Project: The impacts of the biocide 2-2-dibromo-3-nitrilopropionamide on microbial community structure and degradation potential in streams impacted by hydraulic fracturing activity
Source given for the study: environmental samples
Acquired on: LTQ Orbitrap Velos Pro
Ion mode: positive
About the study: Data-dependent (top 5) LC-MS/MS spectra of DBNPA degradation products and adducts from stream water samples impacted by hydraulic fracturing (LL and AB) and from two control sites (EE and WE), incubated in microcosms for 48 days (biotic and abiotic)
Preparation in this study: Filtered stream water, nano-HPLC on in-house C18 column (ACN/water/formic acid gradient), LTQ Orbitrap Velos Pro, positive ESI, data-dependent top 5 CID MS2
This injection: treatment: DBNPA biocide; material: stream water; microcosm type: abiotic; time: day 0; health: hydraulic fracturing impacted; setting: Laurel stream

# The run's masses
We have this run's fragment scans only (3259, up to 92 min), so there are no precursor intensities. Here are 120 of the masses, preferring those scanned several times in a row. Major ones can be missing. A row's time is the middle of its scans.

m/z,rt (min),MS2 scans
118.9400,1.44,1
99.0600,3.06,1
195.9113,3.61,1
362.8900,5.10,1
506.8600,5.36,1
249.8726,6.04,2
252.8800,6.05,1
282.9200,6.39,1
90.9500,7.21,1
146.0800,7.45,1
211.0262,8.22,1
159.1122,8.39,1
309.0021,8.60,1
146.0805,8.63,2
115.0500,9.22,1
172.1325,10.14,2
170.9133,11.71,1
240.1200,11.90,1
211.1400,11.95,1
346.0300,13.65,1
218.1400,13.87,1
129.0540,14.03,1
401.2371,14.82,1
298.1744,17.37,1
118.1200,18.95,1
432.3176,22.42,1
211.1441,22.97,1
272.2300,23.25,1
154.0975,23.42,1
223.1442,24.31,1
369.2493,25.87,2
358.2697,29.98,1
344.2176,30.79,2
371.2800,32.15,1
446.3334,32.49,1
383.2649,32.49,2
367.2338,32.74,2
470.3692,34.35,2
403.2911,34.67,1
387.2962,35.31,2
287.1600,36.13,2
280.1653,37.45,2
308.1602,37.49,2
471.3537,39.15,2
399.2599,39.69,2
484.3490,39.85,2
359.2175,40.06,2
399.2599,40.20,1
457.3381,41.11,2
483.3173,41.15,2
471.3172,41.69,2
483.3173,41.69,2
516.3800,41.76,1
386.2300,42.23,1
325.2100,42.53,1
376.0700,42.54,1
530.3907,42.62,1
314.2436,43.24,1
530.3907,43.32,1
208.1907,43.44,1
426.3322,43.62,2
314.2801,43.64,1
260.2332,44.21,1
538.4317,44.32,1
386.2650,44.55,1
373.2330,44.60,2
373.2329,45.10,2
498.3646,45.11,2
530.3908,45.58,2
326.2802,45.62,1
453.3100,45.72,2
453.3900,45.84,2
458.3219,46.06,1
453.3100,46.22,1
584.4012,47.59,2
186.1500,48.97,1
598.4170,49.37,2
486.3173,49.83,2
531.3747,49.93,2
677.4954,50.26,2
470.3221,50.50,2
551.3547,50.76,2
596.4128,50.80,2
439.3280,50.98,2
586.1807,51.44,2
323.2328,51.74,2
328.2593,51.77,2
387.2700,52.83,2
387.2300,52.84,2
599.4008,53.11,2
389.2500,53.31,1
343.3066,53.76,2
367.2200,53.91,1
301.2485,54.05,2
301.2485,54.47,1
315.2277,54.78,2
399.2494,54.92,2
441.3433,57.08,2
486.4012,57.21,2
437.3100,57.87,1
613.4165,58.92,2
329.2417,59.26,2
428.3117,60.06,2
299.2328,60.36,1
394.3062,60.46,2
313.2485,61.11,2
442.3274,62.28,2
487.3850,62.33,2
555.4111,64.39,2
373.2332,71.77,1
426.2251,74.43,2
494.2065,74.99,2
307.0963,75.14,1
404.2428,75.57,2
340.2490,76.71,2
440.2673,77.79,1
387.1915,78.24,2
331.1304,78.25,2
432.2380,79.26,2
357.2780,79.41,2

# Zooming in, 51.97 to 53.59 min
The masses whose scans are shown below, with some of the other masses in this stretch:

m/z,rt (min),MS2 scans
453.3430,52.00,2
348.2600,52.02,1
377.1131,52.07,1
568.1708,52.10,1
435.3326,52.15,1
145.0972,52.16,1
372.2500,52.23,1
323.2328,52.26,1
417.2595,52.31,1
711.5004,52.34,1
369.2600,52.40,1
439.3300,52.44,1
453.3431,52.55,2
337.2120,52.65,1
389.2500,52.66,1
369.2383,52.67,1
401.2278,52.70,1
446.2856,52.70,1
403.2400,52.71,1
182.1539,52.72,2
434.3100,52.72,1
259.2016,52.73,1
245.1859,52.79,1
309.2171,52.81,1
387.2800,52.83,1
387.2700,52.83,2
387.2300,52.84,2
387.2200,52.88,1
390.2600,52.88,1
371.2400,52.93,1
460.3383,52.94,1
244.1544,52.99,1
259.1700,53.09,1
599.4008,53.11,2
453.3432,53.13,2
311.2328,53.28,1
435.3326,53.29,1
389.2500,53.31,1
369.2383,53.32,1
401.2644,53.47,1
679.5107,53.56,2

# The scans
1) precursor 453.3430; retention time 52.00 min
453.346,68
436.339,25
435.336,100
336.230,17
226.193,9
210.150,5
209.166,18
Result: [M+H]+ of C24H44N4O4; best candidate, uncertain: O=C1CCCCC(=O)NCCCCCCNC(=O)CCCCC(=O)NCCCCCCN1. (p = 0.65).
Candidates for C24H44N4O4 [M+H]+, with the chance of each:
- O=C1CCCCC(=O)NCCCCCCNC(=O)CCCCC(=O)NCCCCCCN1 (0.65)
- O=C1CCCCCNC(=O)CCCCCNC(=O)CCCCCNC(=O)CCCCCN1 (0.08)
- something else (0.27)
Peak assignments:
- 453.346 C24H45N4O4+ precursor
- 435.336 C24H43N4O3+
- 210.150 C12H20NO2+
- 209.166 C12H21N2O+

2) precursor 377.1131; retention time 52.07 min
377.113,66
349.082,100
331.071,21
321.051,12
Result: Best ion formula, uncertain: C21H17N2O5+. This ion alone may not settle the call. (p = 0.56).
Peak assignments:
- 377.113 C21H17N2O5+ precursor
- 349.082 C19H13N2O5+
- 331.071 C19H11N2O4+
- 321.051 C17H9N2O5+

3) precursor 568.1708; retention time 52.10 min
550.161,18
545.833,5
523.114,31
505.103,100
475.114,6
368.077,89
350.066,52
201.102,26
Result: Tentative formulas, best first: C31H26N3O8+, score 0.26. Neutral losses: H2O to 550.161, C2H7N to 523.114.

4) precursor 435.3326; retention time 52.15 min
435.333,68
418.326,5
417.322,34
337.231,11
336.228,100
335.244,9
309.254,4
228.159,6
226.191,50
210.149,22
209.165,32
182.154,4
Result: Best ion formula, uncertain: C24H43N4O3+. This ion alone may not settle the call. (p = 0.77).
Peak assignments:
- 435.333 C24H43N4O3+ precursor
- 417.322 C24H41N4O2+
- 336.228 C18H30N3O3+
- 335.244 C18H31N4O2+
- 309.254 C18H33N2O2+
- 228.159 C12H22NO3+
- 226.191 C12H24N3O+
- 210.149 C12H20NO2+
- 209.165 C12H21N2O+
- 182.154 C11H20NO+

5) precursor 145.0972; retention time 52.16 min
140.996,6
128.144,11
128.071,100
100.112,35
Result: [M+H]+ of C6H12N2O2; best candidate, uncertain: Adipamide, NC(=O)CCCCC(N)=O. (p = 0.65).
Candidates for C6H12N2O2 [M+H]+, with the chance of each:
- Adipamide, NC(=O)CCCCC(N)=O (0.65)
- something else (0.35)
Peak assignments:
- 128.071 C6H10NO2+

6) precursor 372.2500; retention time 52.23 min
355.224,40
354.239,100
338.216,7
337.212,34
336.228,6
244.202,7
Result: Likely formula C18H33N3O5 ([M+H]+, ion C18H34N3O5+). (p = 0.78).
Peak assignments:
- 355.224 C18H31N2O5+
- 354.239 C18H32N3O4+
- 337.212 C18H29N2O4+
- 336.228 C18H30N3O3+
- 244.202 C12H26N3O2+

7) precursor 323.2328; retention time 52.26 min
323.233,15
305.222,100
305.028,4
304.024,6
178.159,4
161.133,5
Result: Best ion formula, uncertain: C18H31N2O3+. (p = 0.54).
Peak assignments:
- 323.233 C18H31N2O3+ precursor
- 305.222 C18H29N2O2+
- 178.159 C12H20N+
- 161.133 C12H17+

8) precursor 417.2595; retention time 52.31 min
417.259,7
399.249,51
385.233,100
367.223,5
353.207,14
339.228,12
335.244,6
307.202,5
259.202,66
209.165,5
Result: Best ion formula, uncertain: C20H37N2O7+. (p = 0.54).
Peak assignments:
- 417.259 C20H37N2O7+ precursor
- 399.249 C20H35N2O6+
- 385.233 C19H33N2O6+
- 367.223 C19H31N2O5+
- 353.207 C18H29N2O5+
- 339.228 C18H31N2O4+
- 335.244 C17H35O6+
- 307.202 C17H27N2O3+
- 259.202 C13H27N2O3+
- 209.165 C12H21N2O+

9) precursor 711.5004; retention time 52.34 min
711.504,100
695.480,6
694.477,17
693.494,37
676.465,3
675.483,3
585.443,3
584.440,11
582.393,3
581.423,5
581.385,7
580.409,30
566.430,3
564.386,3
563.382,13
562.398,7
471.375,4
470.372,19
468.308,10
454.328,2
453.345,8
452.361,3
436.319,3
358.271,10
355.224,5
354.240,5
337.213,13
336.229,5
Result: Likely formula C36H66N6O8 ([M+H]+, ion C36H67N6O8+). (p = 0.83).
Peak assignments:
- 711.504 C36H67N6O8+ precursor
- 694.477 C36H64N5O8+
- 693.494 C36H65N6O7+
- 676.465 C36H62N5O7+
- 675.483 C36H63N6O6+
- 582.393 C34H52N3O5+
- 581.423 C26H57N6O8+
- 581.385 C34H51N3O5+•
- 468.308 C24H42N3O6+
- 454.328 C24H44N3O5+
- 452.361 C24H46N5O3+
- 436.319 C24H42N3O4+
- 358.271 C18H36N3O4+
- 336.229 C18H30N3O3+

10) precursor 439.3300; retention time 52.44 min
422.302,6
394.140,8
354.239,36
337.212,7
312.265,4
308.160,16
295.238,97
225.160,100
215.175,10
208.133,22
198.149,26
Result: Composition C23H43N4O4+; not identified further. (p = 0.96).
Peak assignments:
- 422.302 C23H40N3O4+
- 354.239 C18H32N3O4+
- 337.212 C18H29N2O4+
- 312.265 C17H34N3O2+
- 295.238 C17H31N2O2+
- 225.160 C12H21N2O2+
- 215.175 C11H23N2O2+
- 208.133 C12H18NO2+
- 198.149 C11H20NO2+

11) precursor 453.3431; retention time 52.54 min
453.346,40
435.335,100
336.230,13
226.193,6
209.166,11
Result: [M+H]+ of C24H44N4O4; best candidate, uncertain: O=C1CCCCC(=O)NCCCCCCNC(=O)CCCCC(=O)NCCCCCCN1. (p = 0.64). Class: Lactams.
Candidates for C24H44N4O4 [M+H]+, with the chance of each:
- O=C1CCCCC(=O)NCCCCCCNC(=O)CCCCC(=O)NCCCCCCN1 (0.64)
- O=C1CCCCCNC(=O)CCCCCNC(=O)CCCCCNC(=O)CCCCCN1 (0.08)
- something else (0.28)
Peak assignments:
- 453.346 C24H45N4O4+ precursor
- 435.335 C24H43N4O3+
- 209.166 C12H21N2O+

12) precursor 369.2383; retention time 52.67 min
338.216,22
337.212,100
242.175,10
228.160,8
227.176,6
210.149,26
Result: Likely formula C19H32N2O5 ([M+H]+, ion C19H33N2O5+). (p = 0.74).
Peak assignments:
- 337.212 C18H29N2O4+
- 242.175 C13H24NO3+
- 228.160 C12H22NO3+
- 227.176 C12H23N2O2+
- 210.149 C12H20NO2+

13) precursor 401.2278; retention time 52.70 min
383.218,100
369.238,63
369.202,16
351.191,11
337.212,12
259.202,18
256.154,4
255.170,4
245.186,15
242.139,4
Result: Likely formula C19H32N2O7 ([M+H]+, ion C19H33N2O7+). (p = 0.94).
Peak assignments:
- 383.218 C19H31N2O6+
- 369.202 C18H29N2O6+
- 351.191 C18H27N2O5+
- 337.212 C18H29N2O4+
- 259.202 C13H27N2O3+
- 256.154 C13H22NO4+
- 255.170 C13H23N2O3+
- 245.186 C12H25N2O3+
- 242.139 C12H20NO4+

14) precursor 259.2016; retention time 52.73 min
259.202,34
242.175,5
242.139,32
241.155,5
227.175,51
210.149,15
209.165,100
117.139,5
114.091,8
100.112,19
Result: Composition C13H27N2O3+; not identified further. (p = 0.99).
Peak assignments:
- 259.202 C13H27N2O3+ precursor
- 242.175 C13H24NO3+
- 227.175 C12H23N2O2+
- 210.149 C12H20NO2+
- 209.165 C12H21N2O+
- 117.139 C6H17N2+
- 114.091 C6H12NO+
- 100.112 C6H14N+

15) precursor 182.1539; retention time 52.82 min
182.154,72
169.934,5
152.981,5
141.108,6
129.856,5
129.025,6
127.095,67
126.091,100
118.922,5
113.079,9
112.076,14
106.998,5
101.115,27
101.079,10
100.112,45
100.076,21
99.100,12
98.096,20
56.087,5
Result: Likely formula C11H19NO ([M+H]+, ion C11H20NO+). (p = 0.79).
Peak assignments:
- 182.154 C11H20NO+ precursor
- 126.091 C7H12NO+
- 112.076 C6H10NO+
- 100.112 C6H14N+
- 100.076 C5H10NO+
- 98.096 C6H12N+

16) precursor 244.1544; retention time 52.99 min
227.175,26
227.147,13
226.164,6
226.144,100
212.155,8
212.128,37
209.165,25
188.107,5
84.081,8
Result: Best ion formula, uncertain: C12H22NO4+. (p = 0.74).
Peak assignments:
- 226.144 C12H20NO3+
- 212.128 C11H18NO3+
- 84.081 C5H10N+

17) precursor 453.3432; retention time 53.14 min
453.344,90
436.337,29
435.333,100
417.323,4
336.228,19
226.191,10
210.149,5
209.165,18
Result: [M+H]+ of C24H44N4O4; best candidate, uncertain: O=C1CCCCC(=O)NCCCCCCNC(=O)CCCCC(=O)NCCCCCCN1. (p = 0.65). Class: Lactams.
Candidates for C24H44N4O4 [M+H]+, with the chance of each:
- O=C1CCCCC(=O)NCCCCCCNC(=O)CCCCC(=O)NCCCCCCN1 (0.65)
- O=C1CCCCCNC(=O)CCCCCNC(=O)CCCCCNC(=O)CCCCCN1 (0.08)
- something else (0.27)
Peak assignments:
- 453.344 C24H45N4O4+ precursor
- 435.333 C24H43N4O3+
- 417.323 C24H41N4O2+
- 336.228 C18H30N3O3+
- 226.191 C12H24N3O+
- 210.149 C12H20NO2+
- 209.165 C12H21N2O+

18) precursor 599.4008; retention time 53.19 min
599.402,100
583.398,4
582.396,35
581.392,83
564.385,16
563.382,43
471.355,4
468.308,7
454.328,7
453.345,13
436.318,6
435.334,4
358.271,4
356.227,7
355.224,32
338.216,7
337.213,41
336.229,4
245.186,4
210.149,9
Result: Likely formula C30H54N4O8 ([M+H]+, ion C30H55N4O8+). (p = 0.97).
Candidates for C30H54N4O8 [M+H]+, with the chance of each:
- O=C(O)CCCCC(=O)NCCCCCCNC(=O)CCCCC(=O)NCCCCCCNC(=O)CCCCC(=O)O (in silico) (0.13)
- O=C(O)CCCCCNC(=O)CCCCCNC(=O)CCCCCNC(=O)CCCCCNC(=O)CCCCC(=O)O (0.05)
- O=C(O)CCCCCNC(=O)CCCCCNC(=O)CCCCC(=O)NCCCCCC(=O)NCCCCCC(=O)O (0.03)
- something else (0.79)
Peak assignments:
- 599.402 C30H55N4O8+ precursor
- 581.392 C30H53N4O7+
- 563.382 C30H51N4O6+
- 454.328 C24H44N3O5+
- 453.345 C24H45N4O4+
- 436.318 C24H42N3O4+
- 358.271 C18H36N3O4+
- 355.224 C18H31N2O5+
- 337.213 C18H29N2O4+
- 336.229 C18H30N3O3+
- 245.186 C12H25N2O3+
- 210.149 C12H20NO2+

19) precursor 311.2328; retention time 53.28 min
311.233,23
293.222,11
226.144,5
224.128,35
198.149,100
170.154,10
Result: Composition C17H31N2O3+; not identified further. (p = 0.99).
Peak assignments:
- 311.233 C17H31N2O3+ precursor
- 293.222 C17H29N2O2+
- 226.144 C12H20NO3+
- 224.128 C12H18NO3+
- 198.149 C11H20NO2+
- 170.154 C10H20NO+

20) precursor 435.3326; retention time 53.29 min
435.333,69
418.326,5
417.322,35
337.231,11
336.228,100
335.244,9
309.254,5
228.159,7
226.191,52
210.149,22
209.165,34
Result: Best ion formula, uncertain: C24H43N4O3+. Possibly formed in the source. (p = 0.61).
Peak assignments:
- 435.333 C24H43N4O3+ precursor
- 417.322 C24H41N4O2+
- 336.228 C18H30N3O3+
- 335.244 C18H31N4O2+
- 309.254 C18H33N2O2+
- 228.159 C12H22NO3+
- 226.191 C12H24N3O+
- 210.149 C12H20NO2+
- 209.165 C12H21N2O+

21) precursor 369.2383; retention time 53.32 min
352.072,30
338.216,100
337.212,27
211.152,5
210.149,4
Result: Likely formula C19H32N2O5 ([M+H]+, ion C19H33N2O5+). Much of the strong signal is not assigned to this ion.

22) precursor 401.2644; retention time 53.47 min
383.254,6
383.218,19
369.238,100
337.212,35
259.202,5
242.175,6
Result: Likely formula C20H36N2O6 ([M+H]+, ion C20H37N2O6+). (p = 0.98). Class: Fatty Acyls.
Candidates for C20H36N2O6 [M+H]+, with the chance of each:
- COC(=O)CCCCC(=O)NCCCCCCNC(=O)CCCCC(=O)OC (0.44)
- something else (0.56)
Peak assignments:
- 383.254 C20H35N2O5+
- 369.238 C19H33N2O5+
- 337.212 C18H29N2O4+
- 259.202 C13H27N2O3+
- 242.175 C13H24NO3+

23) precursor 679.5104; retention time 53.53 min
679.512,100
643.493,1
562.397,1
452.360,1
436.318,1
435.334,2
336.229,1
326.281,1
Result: Best ion formula, uncertain: C36H67N6O6+. (p = 0.61).
Candidates for C36H66N6O6 [M+H]+, with the chance of each:
- O=C1CCCCC(=O)NCCCCCCNC(=O)CCCCC(=O)NCCCCCCNC(=O)CCCCC(=O)NCCCCCCN1 (0.09)
- O=C1CCCCCNC(=O)CCCCCNC(=O)CCCCCNC(=O)CCCCCNC(=O)CCCCCNC(=O)CCCCCN1 (0.09)
- something else (0.82)
Peak assignments:
- 679.512 C36H67N6O6+ precursor
- 643.493 C36H63N6O4+
- 562.397 C30H52N5O5+
- 452.360 C24H46N5O3+
- 436.318 C24H42N3O4+
- 435.334 C24H43N4O3+
- 336.229 C18H30N3O3+
- 326.281 C18H36N3O2+

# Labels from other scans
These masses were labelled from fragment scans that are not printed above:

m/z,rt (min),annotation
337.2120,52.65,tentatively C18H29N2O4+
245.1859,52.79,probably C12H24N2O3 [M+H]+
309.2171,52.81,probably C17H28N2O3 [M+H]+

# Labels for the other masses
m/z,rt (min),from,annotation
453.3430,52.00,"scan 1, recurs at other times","tentatively O=C1CCCCC(=O)NCCCCCCNC(=O)CCCCC(=O)NCCCCCCN1, C24H44N4O4 [M+H]+, usually a lab contaminant (perhaps background, or a peak's tail)"
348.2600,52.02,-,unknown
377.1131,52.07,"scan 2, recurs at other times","tentatively C21H17N2O5+ (perhaps background, or a peak's tail)"
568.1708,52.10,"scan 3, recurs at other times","unknown (perhaps background, or a peak's tail)"
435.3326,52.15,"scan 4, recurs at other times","tentatively C24H43N4O3+ (perhaps background, or a peak's tail)"
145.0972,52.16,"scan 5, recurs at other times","tentatively Adipamide, C6H12N2O2 [M+H]+ (perhaps background, or a peak's tail)"
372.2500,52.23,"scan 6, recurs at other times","probably C18H33N3O5 [M+H]+ (perhaps background, or a peak's tail)"
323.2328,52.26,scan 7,tentatively C18H31N2O3+
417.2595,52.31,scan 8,tentatively C20H37N2O7+
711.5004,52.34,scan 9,probably C36H66N6O8 [M+H]+
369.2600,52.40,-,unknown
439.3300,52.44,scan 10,C23H43N4O4+
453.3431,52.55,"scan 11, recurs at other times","tentatively O=C1CCCCC(=O)NCCCCCCNC(=O)CCCCC(=O)NCCCCCCN1, C24H44N4O4 [M+H]+, usually a lab contaminant (perhaps background, or a peak's tail)"
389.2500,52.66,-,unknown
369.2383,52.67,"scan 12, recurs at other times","probably C19H32N2O5 [M+H]+ (perhaps background, or a peak's tail)"
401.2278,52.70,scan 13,probably C19H32N2O7 [M+H]+
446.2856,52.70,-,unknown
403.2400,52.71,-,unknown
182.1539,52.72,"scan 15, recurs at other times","probably C11H19NO [M+H]+ (perhaps background, or a peak's tail)"
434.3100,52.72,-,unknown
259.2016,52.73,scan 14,C13H27N2O3+
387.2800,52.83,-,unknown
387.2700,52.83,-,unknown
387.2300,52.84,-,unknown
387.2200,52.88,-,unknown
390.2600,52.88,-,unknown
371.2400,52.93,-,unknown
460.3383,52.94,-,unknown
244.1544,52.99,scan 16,tentatively C12H22NO4+
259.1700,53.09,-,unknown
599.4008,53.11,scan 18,probably C30H54N4O8 [M+H]+
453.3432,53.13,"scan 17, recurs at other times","tentatively O=C1CCCCC(=O)NCCCCCCNC(=O)CCCCC(=O)NCCCCCCN1, C24H44N4O4 [M+H]+, usually a lab contaminant (perhaps background, or a peak's tail)"
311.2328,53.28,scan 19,C17H31N2O3+
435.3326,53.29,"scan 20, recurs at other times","tentatively C24H43N4O3+ (perhaps background, or a peak's tail)"
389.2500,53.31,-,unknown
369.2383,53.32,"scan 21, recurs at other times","probably C19H32N2O5 [M+H]+ (the spectrum may be mixed) (perhaps background, or a peak's tail)"
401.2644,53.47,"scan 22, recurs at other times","probably C20H36N2O6 [M+H]+ (perhaps background, or a peak's tail)"
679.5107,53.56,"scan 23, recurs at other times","tentatively C36H67N6O6+ (perhaps background, or a peak's tail)"